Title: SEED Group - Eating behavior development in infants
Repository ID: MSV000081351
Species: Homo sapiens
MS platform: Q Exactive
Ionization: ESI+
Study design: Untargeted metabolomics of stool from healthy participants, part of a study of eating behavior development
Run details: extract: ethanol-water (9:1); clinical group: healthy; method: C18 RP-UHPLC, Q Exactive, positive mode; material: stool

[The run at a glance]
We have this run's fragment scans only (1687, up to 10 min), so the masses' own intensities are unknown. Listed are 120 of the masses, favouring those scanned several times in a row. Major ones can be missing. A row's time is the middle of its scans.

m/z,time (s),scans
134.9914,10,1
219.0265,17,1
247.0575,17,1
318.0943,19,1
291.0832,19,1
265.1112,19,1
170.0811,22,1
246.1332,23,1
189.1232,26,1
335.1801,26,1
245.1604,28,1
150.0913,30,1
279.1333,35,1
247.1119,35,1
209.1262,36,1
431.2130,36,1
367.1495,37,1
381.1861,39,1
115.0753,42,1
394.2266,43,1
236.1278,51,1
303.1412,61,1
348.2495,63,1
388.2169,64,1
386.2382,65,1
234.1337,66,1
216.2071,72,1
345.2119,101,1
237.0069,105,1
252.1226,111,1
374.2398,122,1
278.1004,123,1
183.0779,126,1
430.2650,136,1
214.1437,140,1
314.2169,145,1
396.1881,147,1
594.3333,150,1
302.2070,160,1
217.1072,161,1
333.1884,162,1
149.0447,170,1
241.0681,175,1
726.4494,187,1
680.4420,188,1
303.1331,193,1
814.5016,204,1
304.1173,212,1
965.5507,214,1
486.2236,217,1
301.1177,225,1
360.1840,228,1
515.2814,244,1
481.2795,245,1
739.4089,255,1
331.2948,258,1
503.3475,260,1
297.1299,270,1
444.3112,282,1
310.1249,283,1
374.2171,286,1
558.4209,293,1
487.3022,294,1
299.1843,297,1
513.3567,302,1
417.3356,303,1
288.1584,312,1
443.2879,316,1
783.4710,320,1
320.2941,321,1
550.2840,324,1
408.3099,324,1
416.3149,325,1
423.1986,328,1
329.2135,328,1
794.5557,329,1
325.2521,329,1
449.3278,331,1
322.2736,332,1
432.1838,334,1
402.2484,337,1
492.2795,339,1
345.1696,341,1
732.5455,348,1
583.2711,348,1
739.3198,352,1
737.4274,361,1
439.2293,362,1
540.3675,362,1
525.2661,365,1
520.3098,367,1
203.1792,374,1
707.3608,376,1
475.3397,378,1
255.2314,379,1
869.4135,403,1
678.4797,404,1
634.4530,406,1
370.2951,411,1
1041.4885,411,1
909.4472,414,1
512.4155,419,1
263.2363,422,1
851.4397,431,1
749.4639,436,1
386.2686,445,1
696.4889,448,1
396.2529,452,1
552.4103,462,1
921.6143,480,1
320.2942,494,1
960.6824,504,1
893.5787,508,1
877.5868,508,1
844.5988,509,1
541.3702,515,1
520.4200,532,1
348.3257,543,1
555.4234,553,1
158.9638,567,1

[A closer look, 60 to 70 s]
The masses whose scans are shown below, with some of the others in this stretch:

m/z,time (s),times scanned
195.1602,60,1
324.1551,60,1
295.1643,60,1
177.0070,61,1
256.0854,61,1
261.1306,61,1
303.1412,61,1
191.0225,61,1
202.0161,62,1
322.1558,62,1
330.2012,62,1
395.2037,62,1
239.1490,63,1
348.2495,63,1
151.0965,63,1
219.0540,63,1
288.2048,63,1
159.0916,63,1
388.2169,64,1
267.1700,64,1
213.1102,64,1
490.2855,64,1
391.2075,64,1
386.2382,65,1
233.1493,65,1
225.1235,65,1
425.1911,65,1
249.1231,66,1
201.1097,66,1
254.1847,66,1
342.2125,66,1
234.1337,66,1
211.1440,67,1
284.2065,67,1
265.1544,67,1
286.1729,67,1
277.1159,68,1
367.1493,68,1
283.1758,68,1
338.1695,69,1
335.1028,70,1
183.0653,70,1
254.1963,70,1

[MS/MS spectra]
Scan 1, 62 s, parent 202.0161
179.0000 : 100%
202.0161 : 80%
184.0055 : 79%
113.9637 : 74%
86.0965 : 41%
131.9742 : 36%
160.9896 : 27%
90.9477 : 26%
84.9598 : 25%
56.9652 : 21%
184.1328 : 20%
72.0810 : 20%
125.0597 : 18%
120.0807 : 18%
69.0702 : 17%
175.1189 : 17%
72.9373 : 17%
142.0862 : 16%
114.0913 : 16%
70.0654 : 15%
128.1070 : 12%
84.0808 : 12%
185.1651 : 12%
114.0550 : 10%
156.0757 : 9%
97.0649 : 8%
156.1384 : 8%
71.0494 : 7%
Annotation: Losses from the precursor: H2O to 184.0055. By mass alone: 114.0550 C5H8NO2+, 71.0494 C4H7O+. No confident formula. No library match.

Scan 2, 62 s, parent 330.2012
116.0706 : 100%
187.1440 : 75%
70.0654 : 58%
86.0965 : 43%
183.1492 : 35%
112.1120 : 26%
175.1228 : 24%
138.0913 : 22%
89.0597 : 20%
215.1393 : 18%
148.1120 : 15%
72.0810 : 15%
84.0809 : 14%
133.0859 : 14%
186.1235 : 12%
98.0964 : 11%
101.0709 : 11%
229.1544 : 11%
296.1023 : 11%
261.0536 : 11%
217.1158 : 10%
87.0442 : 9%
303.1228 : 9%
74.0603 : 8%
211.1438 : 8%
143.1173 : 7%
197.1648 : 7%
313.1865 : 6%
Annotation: Likely formula C15H27N3O5 ([M+H]+, ion C15H28N3O5+). Confidence 0.94. Class: Carboxylic acids and derivatives.
Annotated peaks:
  229.1544: C11H21N2O3+
  215.1393: C10H19N2O3+
  211.1438: C11H19N2O2+
  197.1648: C11H21N2O+
  187.1440: C9H19N2O2+
  186.1235: C8H16N3O2+
  183.1492: C10H19N2O+
  175.1228: C11H15N2+
  148.1120: C10H14N+
  143.1173: C7H15N2O+
  138.0913: C8H12NO+
  133.0859: C6H13O3+
  116.0706: C5H10NO2+
  112.1120: C7H14N+
  101.0709: C4H9N2O+
  98.0964: C6H12N+
  89.0597: C4H9O2+
  87.0442: C4H7O2+
  86.0965: C5H12N+
  84.0809: C5H10N+
  74.0603: C3H8NO+
  72.0810: C4H10N+
  70.0654: C4H8N+

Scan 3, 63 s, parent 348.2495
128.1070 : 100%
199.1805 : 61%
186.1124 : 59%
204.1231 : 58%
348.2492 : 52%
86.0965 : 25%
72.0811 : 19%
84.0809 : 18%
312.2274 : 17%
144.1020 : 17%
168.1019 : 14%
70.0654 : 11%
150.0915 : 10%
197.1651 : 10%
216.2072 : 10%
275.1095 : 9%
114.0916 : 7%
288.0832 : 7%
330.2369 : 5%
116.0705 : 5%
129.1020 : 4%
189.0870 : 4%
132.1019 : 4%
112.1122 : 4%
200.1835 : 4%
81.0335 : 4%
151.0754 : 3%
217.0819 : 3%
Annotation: Likely formula C16H33N3O5 ([M+H]+, ion C16H34N3O5+). Confidence 0.93.
Annotated peaks:
  348.2492: precursor
  330.2369: C16H32N3O4+ loss of H2O
  312.2274: C16H30N3O3+ loss of 2 H2O
  216.2072: C11H26N3O+
  204.1231: C9H18NO4+
  199.1805: C11H23N2O+
  197.1651: C11H21N2O+
  189.0870: C7H13N2O4+
  186.1124: C9H16NO3+
  168.1019: C9H14NO2+
  150.0915: C9H12NO+
  144.1020: C7H14NO2+
  132.1019: C6H14NO2+
  129.1020: C6H13N2O+
  128.1070: C7H14NO+
  116.0705: C5H10NO2+
  114.0916: C6H12NO+
  86.0965: C5H12N+
  84.0809: C5H10N+
  72.0811: C4H10N+
  70.0654: C4H8N+

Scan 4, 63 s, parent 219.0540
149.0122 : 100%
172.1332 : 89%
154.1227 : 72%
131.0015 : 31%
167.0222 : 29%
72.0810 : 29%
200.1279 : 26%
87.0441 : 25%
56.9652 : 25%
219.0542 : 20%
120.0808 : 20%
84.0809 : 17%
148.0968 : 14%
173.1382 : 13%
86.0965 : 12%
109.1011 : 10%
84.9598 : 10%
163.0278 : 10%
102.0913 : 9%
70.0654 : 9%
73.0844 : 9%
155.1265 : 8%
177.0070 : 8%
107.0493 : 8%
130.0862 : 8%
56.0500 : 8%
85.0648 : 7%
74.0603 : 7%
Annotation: By mass alone: 130.0862 C6H12NO2+, 107.0493 C7H7O+, 102.0913 C5H12NO+, 87.0441 C4H7O2+, 86.0965 C5H12N+, 85.0648 C5H9O+, 84.0809 C5H10N+, 74.0603 C3H8NO+, 72.0810 C4H10N+, 70.0654 C4H8N+, 56.0500 C3H6N+. Possible markers: 84.0809 (lysine or pipecolate immonium). No confident formula. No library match.

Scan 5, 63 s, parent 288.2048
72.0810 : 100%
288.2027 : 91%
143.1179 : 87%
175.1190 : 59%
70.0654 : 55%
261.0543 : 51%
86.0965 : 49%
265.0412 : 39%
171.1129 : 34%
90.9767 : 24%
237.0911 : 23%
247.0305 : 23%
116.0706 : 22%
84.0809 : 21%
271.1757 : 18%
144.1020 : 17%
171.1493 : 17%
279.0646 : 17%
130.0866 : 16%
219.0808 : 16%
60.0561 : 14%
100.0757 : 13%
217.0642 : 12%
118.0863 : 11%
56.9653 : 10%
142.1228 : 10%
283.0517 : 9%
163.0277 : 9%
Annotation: Likely formula C12H25N5O3 ([M+H]+, ion C12H26N5O3+). Confidence 0.72.
Annotated peaks:
  288.2027: precursor
  271.1757: C12H23N4O3+ loss of NH3
  175.1190: C6H15N4O2+
  171.1493: C9H19N2O+
  171.1129: C8H15N2O2+
  144.1020: C7H14NO2+
  143.1179: C7H15N2O+
  142.1228: C8H16NO+
  130.0866: C6H12NO2+
  118.0863: C5H12NO2+
  116.0706: C5H10NO2+
  100.0757: C5H10NO+
  86.0965: C5H12N+
  84.0809: C5H10N+
  72.0810: C4H10N+
  70.0654: C4H8N+

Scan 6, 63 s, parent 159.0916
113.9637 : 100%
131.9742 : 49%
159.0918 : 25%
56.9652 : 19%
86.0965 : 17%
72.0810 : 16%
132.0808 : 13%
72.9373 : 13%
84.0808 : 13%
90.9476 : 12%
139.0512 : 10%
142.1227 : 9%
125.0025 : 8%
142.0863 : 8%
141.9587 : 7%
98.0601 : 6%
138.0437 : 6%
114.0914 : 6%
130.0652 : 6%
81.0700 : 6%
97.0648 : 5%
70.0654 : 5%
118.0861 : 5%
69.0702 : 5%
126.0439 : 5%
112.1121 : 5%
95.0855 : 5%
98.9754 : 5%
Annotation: Best ion formula, uncertain: C10H11N2+. Some main peaks are unassigned, so the spectrum may be mixed.

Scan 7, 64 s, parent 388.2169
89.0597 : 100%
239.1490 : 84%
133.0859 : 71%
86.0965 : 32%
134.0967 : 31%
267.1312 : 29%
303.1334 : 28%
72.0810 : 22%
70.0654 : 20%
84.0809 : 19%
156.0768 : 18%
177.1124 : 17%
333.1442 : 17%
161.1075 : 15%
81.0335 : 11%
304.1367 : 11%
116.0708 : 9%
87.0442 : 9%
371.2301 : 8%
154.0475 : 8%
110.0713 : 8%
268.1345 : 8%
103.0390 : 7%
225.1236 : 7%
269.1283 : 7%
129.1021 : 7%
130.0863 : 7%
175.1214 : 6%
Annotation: By mass alone: 161.1075 C10H13N2+, 134.0967 C9H12N+, 133.0859 C6H13O3+, 130.0863 C6H12NO2+, 116.0708 C5H10NO2+, 110.0713 C5H8N3+, 103.0390 C4H7O3+, 89.0597 C4H9O2+, 87.0442 C4H7O2+, 86.0965 C5H12N+, 84.0809 C5H10N+, 81.0335 C5H5O+, 72.0810 C4H10N+, 70.0654 C4H8N+. Possible markers: 133.0859 (polyethylene glycol unit), 89.0597 (polyethylene glycol unit), 86.0965 (leucine or isoleucine immonium). Ranked ion formulas (unconfirmed): C15H34NO10+ 0.17. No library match.

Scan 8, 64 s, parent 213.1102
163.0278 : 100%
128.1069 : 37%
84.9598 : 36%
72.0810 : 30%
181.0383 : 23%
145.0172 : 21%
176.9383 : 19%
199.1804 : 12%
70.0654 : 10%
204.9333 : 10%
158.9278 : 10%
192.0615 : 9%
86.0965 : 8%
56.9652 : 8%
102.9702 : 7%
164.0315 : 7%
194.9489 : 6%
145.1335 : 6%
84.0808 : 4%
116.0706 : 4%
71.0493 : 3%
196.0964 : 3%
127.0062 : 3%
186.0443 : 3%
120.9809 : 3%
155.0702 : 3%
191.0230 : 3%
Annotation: Best ion formula, uncertain: C10H14N4Na+. This ion alone may not settle the call. Some main peaks are unassigned, so the spectrum may be mixed.

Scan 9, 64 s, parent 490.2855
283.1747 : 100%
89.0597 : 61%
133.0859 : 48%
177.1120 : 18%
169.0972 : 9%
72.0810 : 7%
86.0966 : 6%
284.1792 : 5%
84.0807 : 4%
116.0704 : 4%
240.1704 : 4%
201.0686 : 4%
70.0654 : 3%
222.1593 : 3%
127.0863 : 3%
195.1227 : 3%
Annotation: Best ion formula, uncertain: C21H40N5O8+. This ion alone may not settle the call. Confidence 0.52.
Annotated peaks:
  283.1747: C12H27O7+
  177.1120: C8H17O4+
  169.0972: C8H13N2O2+
  133.0859: C6H13O3+
  116.0704: C5H10NO2+
  89.0597: C4H9O2+
  86.0966: C5H12N+
  84.0807: C5H10N+
  72.0810: C4H10N+

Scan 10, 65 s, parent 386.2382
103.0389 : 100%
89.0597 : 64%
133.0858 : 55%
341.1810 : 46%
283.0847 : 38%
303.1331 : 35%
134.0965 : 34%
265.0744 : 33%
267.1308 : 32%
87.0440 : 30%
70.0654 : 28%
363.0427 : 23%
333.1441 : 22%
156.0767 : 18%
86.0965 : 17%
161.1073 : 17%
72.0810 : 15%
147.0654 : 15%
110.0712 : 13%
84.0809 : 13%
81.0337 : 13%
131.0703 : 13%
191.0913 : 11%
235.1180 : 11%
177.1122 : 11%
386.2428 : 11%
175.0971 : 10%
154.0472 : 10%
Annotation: Ion formula C16H36NO9+; adduct and structure open. A better scan would help confirm this. Confidence 0.95.
Annotated peaks:
  386.2428: precursor
  341.1810: C14H29O9+ loss of C2H7N
  191.0913: C8H15O5+
  177.1122: C8H17O4+
  175.0971: C8H15O4+
  147.0654: C6H11O4+
  133.0858: C6H13O3+
  131.0703: C6H11O3+
  103.0389: C4H7O3+
  89.0597: C4H9O2+
  87.0440: C4H7O2+
  81.0337: C5H5O+

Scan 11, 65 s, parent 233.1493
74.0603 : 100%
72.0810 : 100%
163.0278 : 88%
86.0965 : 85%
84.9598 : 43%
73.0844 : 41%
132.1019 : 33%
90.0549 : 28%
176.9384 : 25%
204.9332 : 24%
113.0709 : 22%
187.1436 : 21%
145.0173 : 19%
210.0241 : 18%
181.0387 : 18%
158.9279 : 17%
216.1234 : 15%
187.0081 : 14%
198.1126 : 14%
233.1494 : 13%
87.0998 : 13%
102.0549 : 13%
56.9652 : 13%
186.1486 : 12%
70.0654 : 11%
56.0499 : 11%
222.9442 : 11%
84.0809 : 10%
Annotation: Likely formula C10H20N2O4 ([M+H]+, ion C10H21N2O4+). Confidence 0.77. Class: Carboxylic acids and derivatives.
Annotated peaks:
  233.1494: precursor
  216.1234: C10H18NO4+ loss of NH3
  198.1126: C10H16NO3+ loss of H2O + NH3
  187.1436: C9H19N2O2+ loss of CH2O2
  132.1019: C6H14NO2+
  113.0709: C5H9N2O+
  102.0549: C4H8NO2+
  90.0549: C3H8NO2+
  86.0965: C5H12N+
  84.0809: C5H10N+
  74.0603: C3H8NO+
  72.0810: C4H10N+
  70.0654: C4H8N+
  56.0499: C3H6N+

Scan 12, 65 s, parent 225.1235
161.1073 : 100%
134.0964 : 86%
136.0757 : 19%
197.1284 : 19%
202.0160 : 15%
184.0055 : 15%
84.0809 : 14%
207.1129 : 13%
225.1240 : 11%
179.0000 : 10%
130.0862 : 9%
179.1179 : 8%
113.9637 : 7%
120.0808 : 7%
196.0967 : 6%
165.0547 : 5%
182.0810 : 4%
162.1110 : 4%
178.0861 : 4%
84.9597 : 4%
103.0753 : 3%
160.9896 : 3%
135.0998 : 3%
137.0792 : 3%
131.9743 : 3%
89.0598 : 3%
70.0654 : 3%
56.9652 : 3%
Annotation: Likely formula C11H16N2O3 ([M+H]+, ion C11H17N2O3+). Confidence 0.85. Class: Carboxylic acids and derivatives.
Annotated peaks:
  225.1240: precursor
  207.1129: C11H15N2O2+ loss of H2O
  197.1284: C10H17N2O2+ loss of CO
  196.0967: C10H14NO3+ loss of CH3N
  182.0810: C9H12NO3+ loss of C2H5N
  179.1179: C10H15N2O+ loss of CH2O2
  165.0547: C9H9O3+ loss of C2H8N2
  161.1073: C10H13N2+ loss of CH2O2 + H2O
  136.0757: C8H10NO+ loss of C3H7NO2
  134.0964: C9H12N+ loss of C2H5NO3
  130.0862: C6H12NO2+ loss of C5H5NO
  120.0808: C8H10N+
  84.0809: C5H10N+
Structure candidates for C11H16N2O3 [M+H]+, most likely first:
  2-amino-6-(2-formylpyrrol-1-yl)hexanoic acid, NC(CCCCn1cccc1C=O)C(=O)O (0.52)
  none of these (0.48)

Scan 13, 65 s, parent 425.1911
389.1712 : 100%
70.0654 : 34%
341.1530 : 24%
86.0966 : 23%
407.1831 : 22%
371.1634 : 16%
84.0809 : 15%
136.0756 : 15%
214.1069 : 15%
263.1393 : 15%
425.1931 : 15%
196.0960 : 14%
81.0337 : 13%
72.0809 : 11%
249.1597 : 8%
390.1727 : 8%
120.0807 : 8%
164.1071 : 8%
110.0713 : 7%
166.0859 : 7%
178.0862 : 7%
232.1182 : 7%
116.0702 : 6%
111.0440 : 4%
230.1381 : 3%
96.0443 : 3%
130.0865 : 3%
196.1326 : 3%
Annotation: Likely formula C20H28N2O8 ([M+H]+, ion C20H29N2O8+). Confidence 0.93. Class: Carboxylic acids and derivatives. A better scan would help confirm this.
Annotated peaks:
  425.1931: precursor
  407.1831: C20H27N2O7+ loss of H2O
  389.1712: C20H25N2O6+ loss of 2 H2O
  263.1393: C14H19N2O3+
  249.1597: C14H21N2O2+
  232.1182: C10H18NO5+
  214.1069: C10H16NO4+
  196.0960: C10H14NO3+
  178.0862: C10H12NO2+
  166.0859: C9H12NO2+
  164.1071: C10H14NO+
  136.0756: C8H10NO+
  120.0807: C8H10N+
  116.0702: C5H10NO2+
  86.0966: C5H12N+
  84.0809: C5H10N+
  81.0337: C5H5O+
  72.0809: C4H10N+
  70.0654: C4H8N+
Structure candidates for C20H28N2O8 [M+H]+, most likely first:
  O=C(O)C(Cc1ccccc1)NC(=O)C1CCCN1CC(=O)C(O)C(O)C(O)CO (in silico) (0.09)
  O=C(O)C(Cc1ccccc1)NC(=O)C1CCCN1CC1(O)OC(CO)C(O)C1O (in silico) (0.08)
  none of these (0.83)

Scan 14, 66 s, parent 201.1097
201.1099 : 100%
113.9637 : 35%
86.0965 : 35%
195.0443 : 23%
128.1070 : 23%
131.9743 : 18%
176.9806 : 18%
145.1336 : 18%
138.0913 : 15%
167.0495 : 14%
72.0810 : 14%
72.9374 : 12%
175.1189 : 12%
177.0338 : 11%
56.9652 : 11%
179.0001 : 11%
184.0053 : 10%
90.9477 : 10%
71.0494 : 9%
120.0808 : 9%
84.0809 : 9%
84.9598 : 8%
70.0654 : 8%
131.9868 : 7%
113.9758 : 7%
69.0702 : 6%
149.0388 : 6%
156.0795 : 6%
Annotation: By mass alone: 128.1070 C7H14NO+, 120.0808 C8H10N+, 84.0809 C5H10N+, 72.0810 C4H10N+, 70.0654 C4H8N+. Possible markers: 120.0808 (phenylalanine immonium), 84.0809 (lysine or pipecolate immonium), 70.0654 (proline immonium). No confident formula. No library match.

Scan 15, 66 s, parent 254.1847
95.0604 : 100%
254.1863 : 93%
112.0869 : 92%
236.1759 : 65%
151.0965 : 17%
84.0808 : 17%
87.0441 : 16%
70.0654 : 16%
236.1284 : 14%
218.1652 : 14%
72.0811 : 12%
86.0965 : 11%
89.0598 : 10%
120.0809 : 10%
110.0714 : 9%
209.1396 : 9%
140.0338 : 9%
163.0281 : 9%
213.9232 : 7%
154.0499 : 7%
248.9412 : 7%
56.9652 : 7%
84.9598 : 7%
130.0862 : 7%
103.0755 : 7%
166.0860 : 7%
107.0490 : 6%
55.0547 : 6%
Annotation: Likely formula C13H23N3O2 ([M+H]+, ion C13H24N3O2+). Confidence 0.90. Class: Fatty Acyls.
Annotated peaks:
  254.1863: precursor
  236.1759: C13H22N3O+ loss of H2O
  218.1652: C13H20N3+ loss of 2 H2O
  166.0860: C9H12NO2+ loss of C4H12N2
  130.0862: C6H12NO2+
  120.0809: C8H10N+
  112.0869: C5H10N3+
  110.0714: C5H8N3+
  107.0490: C7H7O+
  103.0755: C5H11O2+
  95.0604: C5H7N2+
  87.0441: C4H7O2+
  86.0965: C5H12N+
  84.0808: C5H10N+
  72.0811: C4H10N+
  70.0654: C4H8N+
  55.0547: C4H7+
Structure candidates for C13H23N3O2 [M+H]+, most likely first:
  CCCCCC(O)CC(=O)NCCc1cnc[nH]1 (in silico) (0.14)
  none of these (0.86)

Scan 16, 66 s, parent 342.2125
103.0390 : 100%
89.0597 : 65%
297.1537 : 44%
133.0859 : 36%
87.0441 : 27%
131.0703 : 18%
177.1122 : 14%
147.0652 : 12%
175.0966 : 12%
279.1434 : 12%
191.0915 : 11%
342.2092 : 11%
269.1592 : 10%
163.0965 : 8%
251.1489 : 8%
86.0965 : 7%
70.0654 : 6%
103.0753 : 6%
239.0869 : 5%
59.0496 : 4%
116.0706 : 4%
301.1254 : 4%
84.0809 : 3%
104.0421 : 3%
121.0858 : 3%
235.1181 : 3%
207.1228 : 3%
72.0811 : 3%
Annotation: Tentatively CCOC(=O)COCCOCCOCCOCCOCCO or a related isomer (C14H28O8, [M+NH4]+). Confidence 0.51.
Annotated peaks:
  342.2092: precursor
  297.1537: C12H25O8+ loss of C2H7N
  279.1434: C12H23O7+
  269.1592: C11H25O7+ loss of C3H7NO
  251.1489: C11H23O6+ loss of C3H9NO2
  177.1122: C8H17O4+
  175.0966: C8H15O4+
  163.0965: C7H15O4+
  147.0652: C6H11O4+
  133.0859: C6H13O3+
  131.0703: C6H11O3+
  103.0753: C5H11O2+
  103.0390: C4H7O3+
  89.0597: C4H9O2+
  87.0441: C4H7O2+
  59.0496: C3H7O+
Structure candidates for C14H28O8 [M+NH4]+, most likely first:
  CCOC(=O)COCCOCCOCCOCCOCCO (0.42)
  none of these (0.58)

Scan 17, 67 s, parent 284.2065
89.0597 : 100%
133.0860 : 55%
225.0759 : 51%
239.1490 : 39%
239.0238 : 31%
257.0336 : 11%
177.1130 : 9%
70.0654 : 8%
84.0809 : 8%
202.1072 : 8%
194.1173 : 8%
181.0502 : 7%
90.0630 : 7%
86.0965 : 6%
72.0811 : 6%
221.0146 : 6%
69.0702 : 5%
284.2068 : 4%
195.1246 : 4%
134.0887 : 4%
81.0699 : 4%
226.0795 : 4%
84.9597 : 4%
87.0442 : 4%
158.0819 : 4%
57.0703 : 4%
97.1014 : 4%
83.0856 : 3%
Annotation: Likely formula C12H26O6 ([M+NH4]+, ion C12H30NO6+). Confidence 0.86. Class: Organooxygen compounds. A better scan would help confirm this.
Annotated peaks:
  284.2068: precursor
  239.1490: C10H23O6+ loss of C2H7N
  133.0860: C6H13O3+
  89.0597: C4H9O2+
  81.0699: C6H9+
  69.0702: C5H9+
Structure candidates for C12H26O6 [M+NH4]+, most likely first:
  3,6,9,12,15-Pentaoxaheptadecan-1-ol, CCOCCOCCOCCOCCOCCO (0.49)
  none of these (0.51)

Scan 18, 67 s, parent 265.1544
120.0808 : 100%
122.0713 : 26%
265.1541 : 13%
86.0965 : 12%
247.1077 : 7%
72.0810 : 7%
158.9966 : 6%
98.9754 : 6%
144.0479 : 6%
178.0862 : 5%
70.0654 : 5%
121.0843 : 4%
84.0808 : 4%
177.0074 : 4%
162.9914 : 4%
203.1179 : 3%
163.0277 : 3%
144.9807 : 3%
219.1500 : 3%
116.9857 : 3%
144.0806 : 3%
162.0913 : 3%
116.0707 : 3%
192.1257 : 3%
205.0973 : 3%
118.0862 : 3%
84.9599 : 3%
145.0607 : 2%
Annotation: Likely Phenylalanylvaline, CC(C)C(NC(=O)C(N)Cc1ccccc1)C(=O)O or a close isomer (C14H20N2O3, [M+H]+). Confidence 0.85. Class: Carboxylic acids and derivatives.
Annotated peaks:
  265.1541: precursor
  178.0862: C10H12NO2+ loss of C4H9NO
  120.0808: C8H10N+
  86.0965: C5H12N+
  84.0808: C5H10N+
  72.0810: C4H10N+
  70.0654: C4H8N+

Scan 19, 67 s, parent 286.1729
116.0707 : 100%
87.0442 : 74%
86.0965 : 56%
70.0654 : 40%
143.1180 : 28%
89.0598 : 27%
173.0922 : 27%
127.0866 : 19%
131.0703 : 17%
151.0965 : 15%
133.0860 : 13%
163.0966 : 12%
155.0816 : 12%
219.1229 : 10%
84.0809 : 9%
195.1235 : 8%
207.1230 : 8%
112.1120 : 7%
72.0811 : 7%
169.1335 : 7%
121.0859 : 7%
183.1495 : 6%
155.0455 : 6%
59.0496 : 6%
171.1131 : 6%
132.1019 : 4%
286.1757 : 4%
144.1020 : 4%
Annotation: Likely formula C13H23N3O4 ([M+H]+, ion C13H24N3O4+). Confidence 0.74.
Annotated peaks:
  286.1757: precursor
  183.1495: C10H19N2O+
  173.0922: C7H13N2O3+
  171.1131: C8H15N2O2+
  169.1335: C9H17N2O+
  163.0966: C7H15O4+
  155.0816: C7H11N2O2+
  155.0455: C6H7N2O3+
  151.0965: C6H15O4+
  144.1020: C7H14NO2+
  143.1180: C7H15N2O+
  133.0860: C6H13O3+
  132.1019: C6H14NO2+
  131.0703: C6H11O3+
  127.0866: C6H11N2O+
  121.0859: C5H13O3+
  116.0707: C5H10NO2+
  112.1120: C7H14N+
  89.0598: C4H9O2+
  87.0442: C4H7O2+
  86.0965: C5H12N+
  84.0809: C5H10N+
  72.0811: C4H10N+
  70.0654: C4H8N+
  59.0496: C3H7O+

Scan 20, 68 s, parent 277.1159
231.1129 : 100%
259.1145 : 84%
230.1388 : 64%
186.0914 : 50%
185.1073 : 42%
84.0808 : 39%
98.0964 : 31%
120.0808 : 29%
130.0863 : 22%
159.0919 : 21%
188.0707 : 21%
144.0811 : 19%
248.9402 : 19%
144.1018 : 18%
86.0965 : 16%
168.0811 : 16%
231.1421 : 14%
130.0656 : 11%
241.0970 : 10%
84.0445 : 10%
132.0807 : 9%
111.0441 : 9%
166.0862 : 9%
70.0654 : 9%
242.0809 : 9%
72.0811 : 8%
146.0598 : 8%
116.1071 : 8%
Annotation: By mass alone: 132.0807 C9H10N+, 130.0863 C6H12NO2+, 120.0808 C8H10N+, 116.1071 C6H14NO+, 111.0441 C6H7O2+, 98.0964 C6H12N+, 86.0965 C5H12N+, 84.0808 C5H10N+, 84.0445 C4H6NO+, 72.0811 C4H10N+, 70.0654 C4H8N+. Possible markers: 120.0808 (phenylalanine immonium), 86.0965 (leucine or isoleucine immonium), 84.0808 (lysine or pipecolate immonium). No confident formula. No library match.

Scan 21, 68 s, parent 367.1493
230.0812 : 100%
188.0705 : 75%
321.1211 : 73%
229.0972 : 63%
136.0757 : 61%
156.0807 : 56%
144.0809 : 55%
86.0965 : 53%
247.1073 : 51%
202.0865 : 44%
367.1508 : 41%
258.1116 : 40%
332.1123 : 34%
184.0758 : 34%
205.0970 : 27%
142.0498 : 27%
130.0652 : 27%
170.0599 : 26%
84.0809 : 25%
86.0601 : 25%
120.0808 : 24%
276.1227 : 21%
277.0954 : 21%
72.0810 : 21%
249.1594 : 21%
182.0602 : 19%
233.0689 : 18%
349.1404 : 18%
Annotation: Losses from the precursor: H2O to 349.1404, H2O + NH3 to 332.1123, C6H10O5 to 205.0970. Ranked ion formulas (unconfirmed): C17H23N2O7+ 0.89. If right, neutral C17H22N2O7, [M+H]+. Under C17H23N2O7+: fragments: 349.1404 C17H21N2O6+, 332.1123 C17H18NO6+, 276.1227 C15H18NO4+, 258.1116 C15H16NO3+, 249.1594 C14H21N2O2+, 247.1073 C13H15N2O3+, 230.0812 C13H12NO3+, 229.0972 C13H13N2O2+, 205.0970 C11H13N2O2+, 202.0865 C12H12NO2+, 188.0705 C11H10NO2+, 184.0758 C12H10NO+, 182.0602 C12H8NO+, 170.0599 C11H8NO+, 156.0807 C11H10N+, 144.0809 C10H10N+, 142.0498 C6H8NO3+, 136.0757 C8H10NO+, 130.0652 C9H8N+, 120.0808 C8H10N+, 86.0965 C5H12N+, 86.0601 C4H8NO+, 84.0809 C5H10N+, 72.0810 C4H10N+. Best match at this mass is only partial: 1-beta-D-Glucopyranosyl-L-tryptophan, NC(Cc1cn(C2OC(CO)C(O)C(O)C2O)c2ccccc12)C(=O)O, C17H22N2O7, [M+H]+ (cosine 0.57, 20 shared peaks).

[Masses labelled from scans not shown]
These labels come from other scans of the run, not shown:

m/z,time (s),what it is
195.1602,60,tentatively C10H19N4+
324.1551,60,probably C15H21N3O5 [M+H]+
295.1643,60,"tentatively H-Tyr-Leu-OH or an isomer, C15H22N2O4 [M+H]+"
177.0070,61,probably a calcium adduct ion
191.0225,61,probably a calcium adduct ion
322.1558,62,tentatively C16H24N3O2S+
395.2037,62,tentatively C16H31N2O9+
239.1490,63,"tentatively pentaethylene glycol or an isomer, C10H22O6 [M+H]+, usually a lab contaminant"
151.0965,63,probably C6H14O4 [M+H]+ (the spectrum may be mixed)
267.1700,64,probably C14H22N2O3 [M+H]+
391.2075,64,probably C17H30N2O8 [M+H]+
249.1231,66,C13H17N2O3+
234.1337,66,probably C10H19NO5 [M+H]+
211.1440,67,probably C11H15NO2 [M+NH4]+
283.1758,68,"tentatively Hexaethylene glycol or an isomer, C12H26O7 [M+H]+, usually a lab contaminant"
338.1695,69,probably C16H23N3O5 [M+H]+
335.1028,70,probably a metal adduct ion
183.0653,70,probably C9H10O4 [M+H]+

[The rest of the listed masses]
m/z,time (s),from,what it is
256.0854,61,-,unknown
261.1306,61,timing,"probably [M+Na]+ of the molecule that gives 239.1490 (tentatively pentaethylene glycol or an isomer), usually a lab contaminant"
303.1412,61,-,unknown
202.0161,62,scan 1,unknown
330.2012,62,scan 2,probably C15H27N3O5 [M+H]+
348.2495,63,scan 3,probably C16H33N3O5 [M+H]+
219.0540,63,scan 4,unknown
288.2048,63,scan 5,probably C12H25N5O3 [M+H]+
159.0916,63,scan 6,tentatively C10H11N2+ (the spectrum may be mixed)
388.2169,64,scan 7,unknown
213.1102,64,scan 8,tentatively C10H14N4Na+ (the spectrum may be mixed)
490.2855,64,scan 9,tentatively C21H40N5O8+
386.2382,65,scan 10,probably C16H36NO9+
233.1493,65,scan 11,probably C10H20N2O4 [M+H]+
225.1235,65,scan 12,probably C11H16N2O3 [M+H]+
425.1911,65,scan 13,probably C20H28N2O8 [M+H]+
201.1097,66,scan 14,unknown
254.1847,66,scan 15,probably C13H23N3O2 [M+H]+
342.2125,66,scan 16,"tentatively CCOC(=O)COCCOCCOCCOCCOCCO or an isomer, C14H28O8 [M+NH4]+, usually a lab contaminant"
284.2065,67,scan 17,probably C12H26O6 [M+NH4]+
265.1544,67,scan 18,"likely Phenylalanylvaline or an isomer, C14H20N2O3 [M+H]+"
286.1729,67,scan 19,probably C13H23N3O4 [M+H]+
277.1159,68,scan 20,unknown
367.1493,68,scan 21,unknown
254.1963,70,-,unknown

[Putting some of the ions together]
- At 63 s, 2 masses probably come from one molecule, tentatively pentaethylene glycol or an isomer (C10H22O6), usually a lab contaminant: 239.1490 [M+H]+ and 261.1306 [M+Na]+.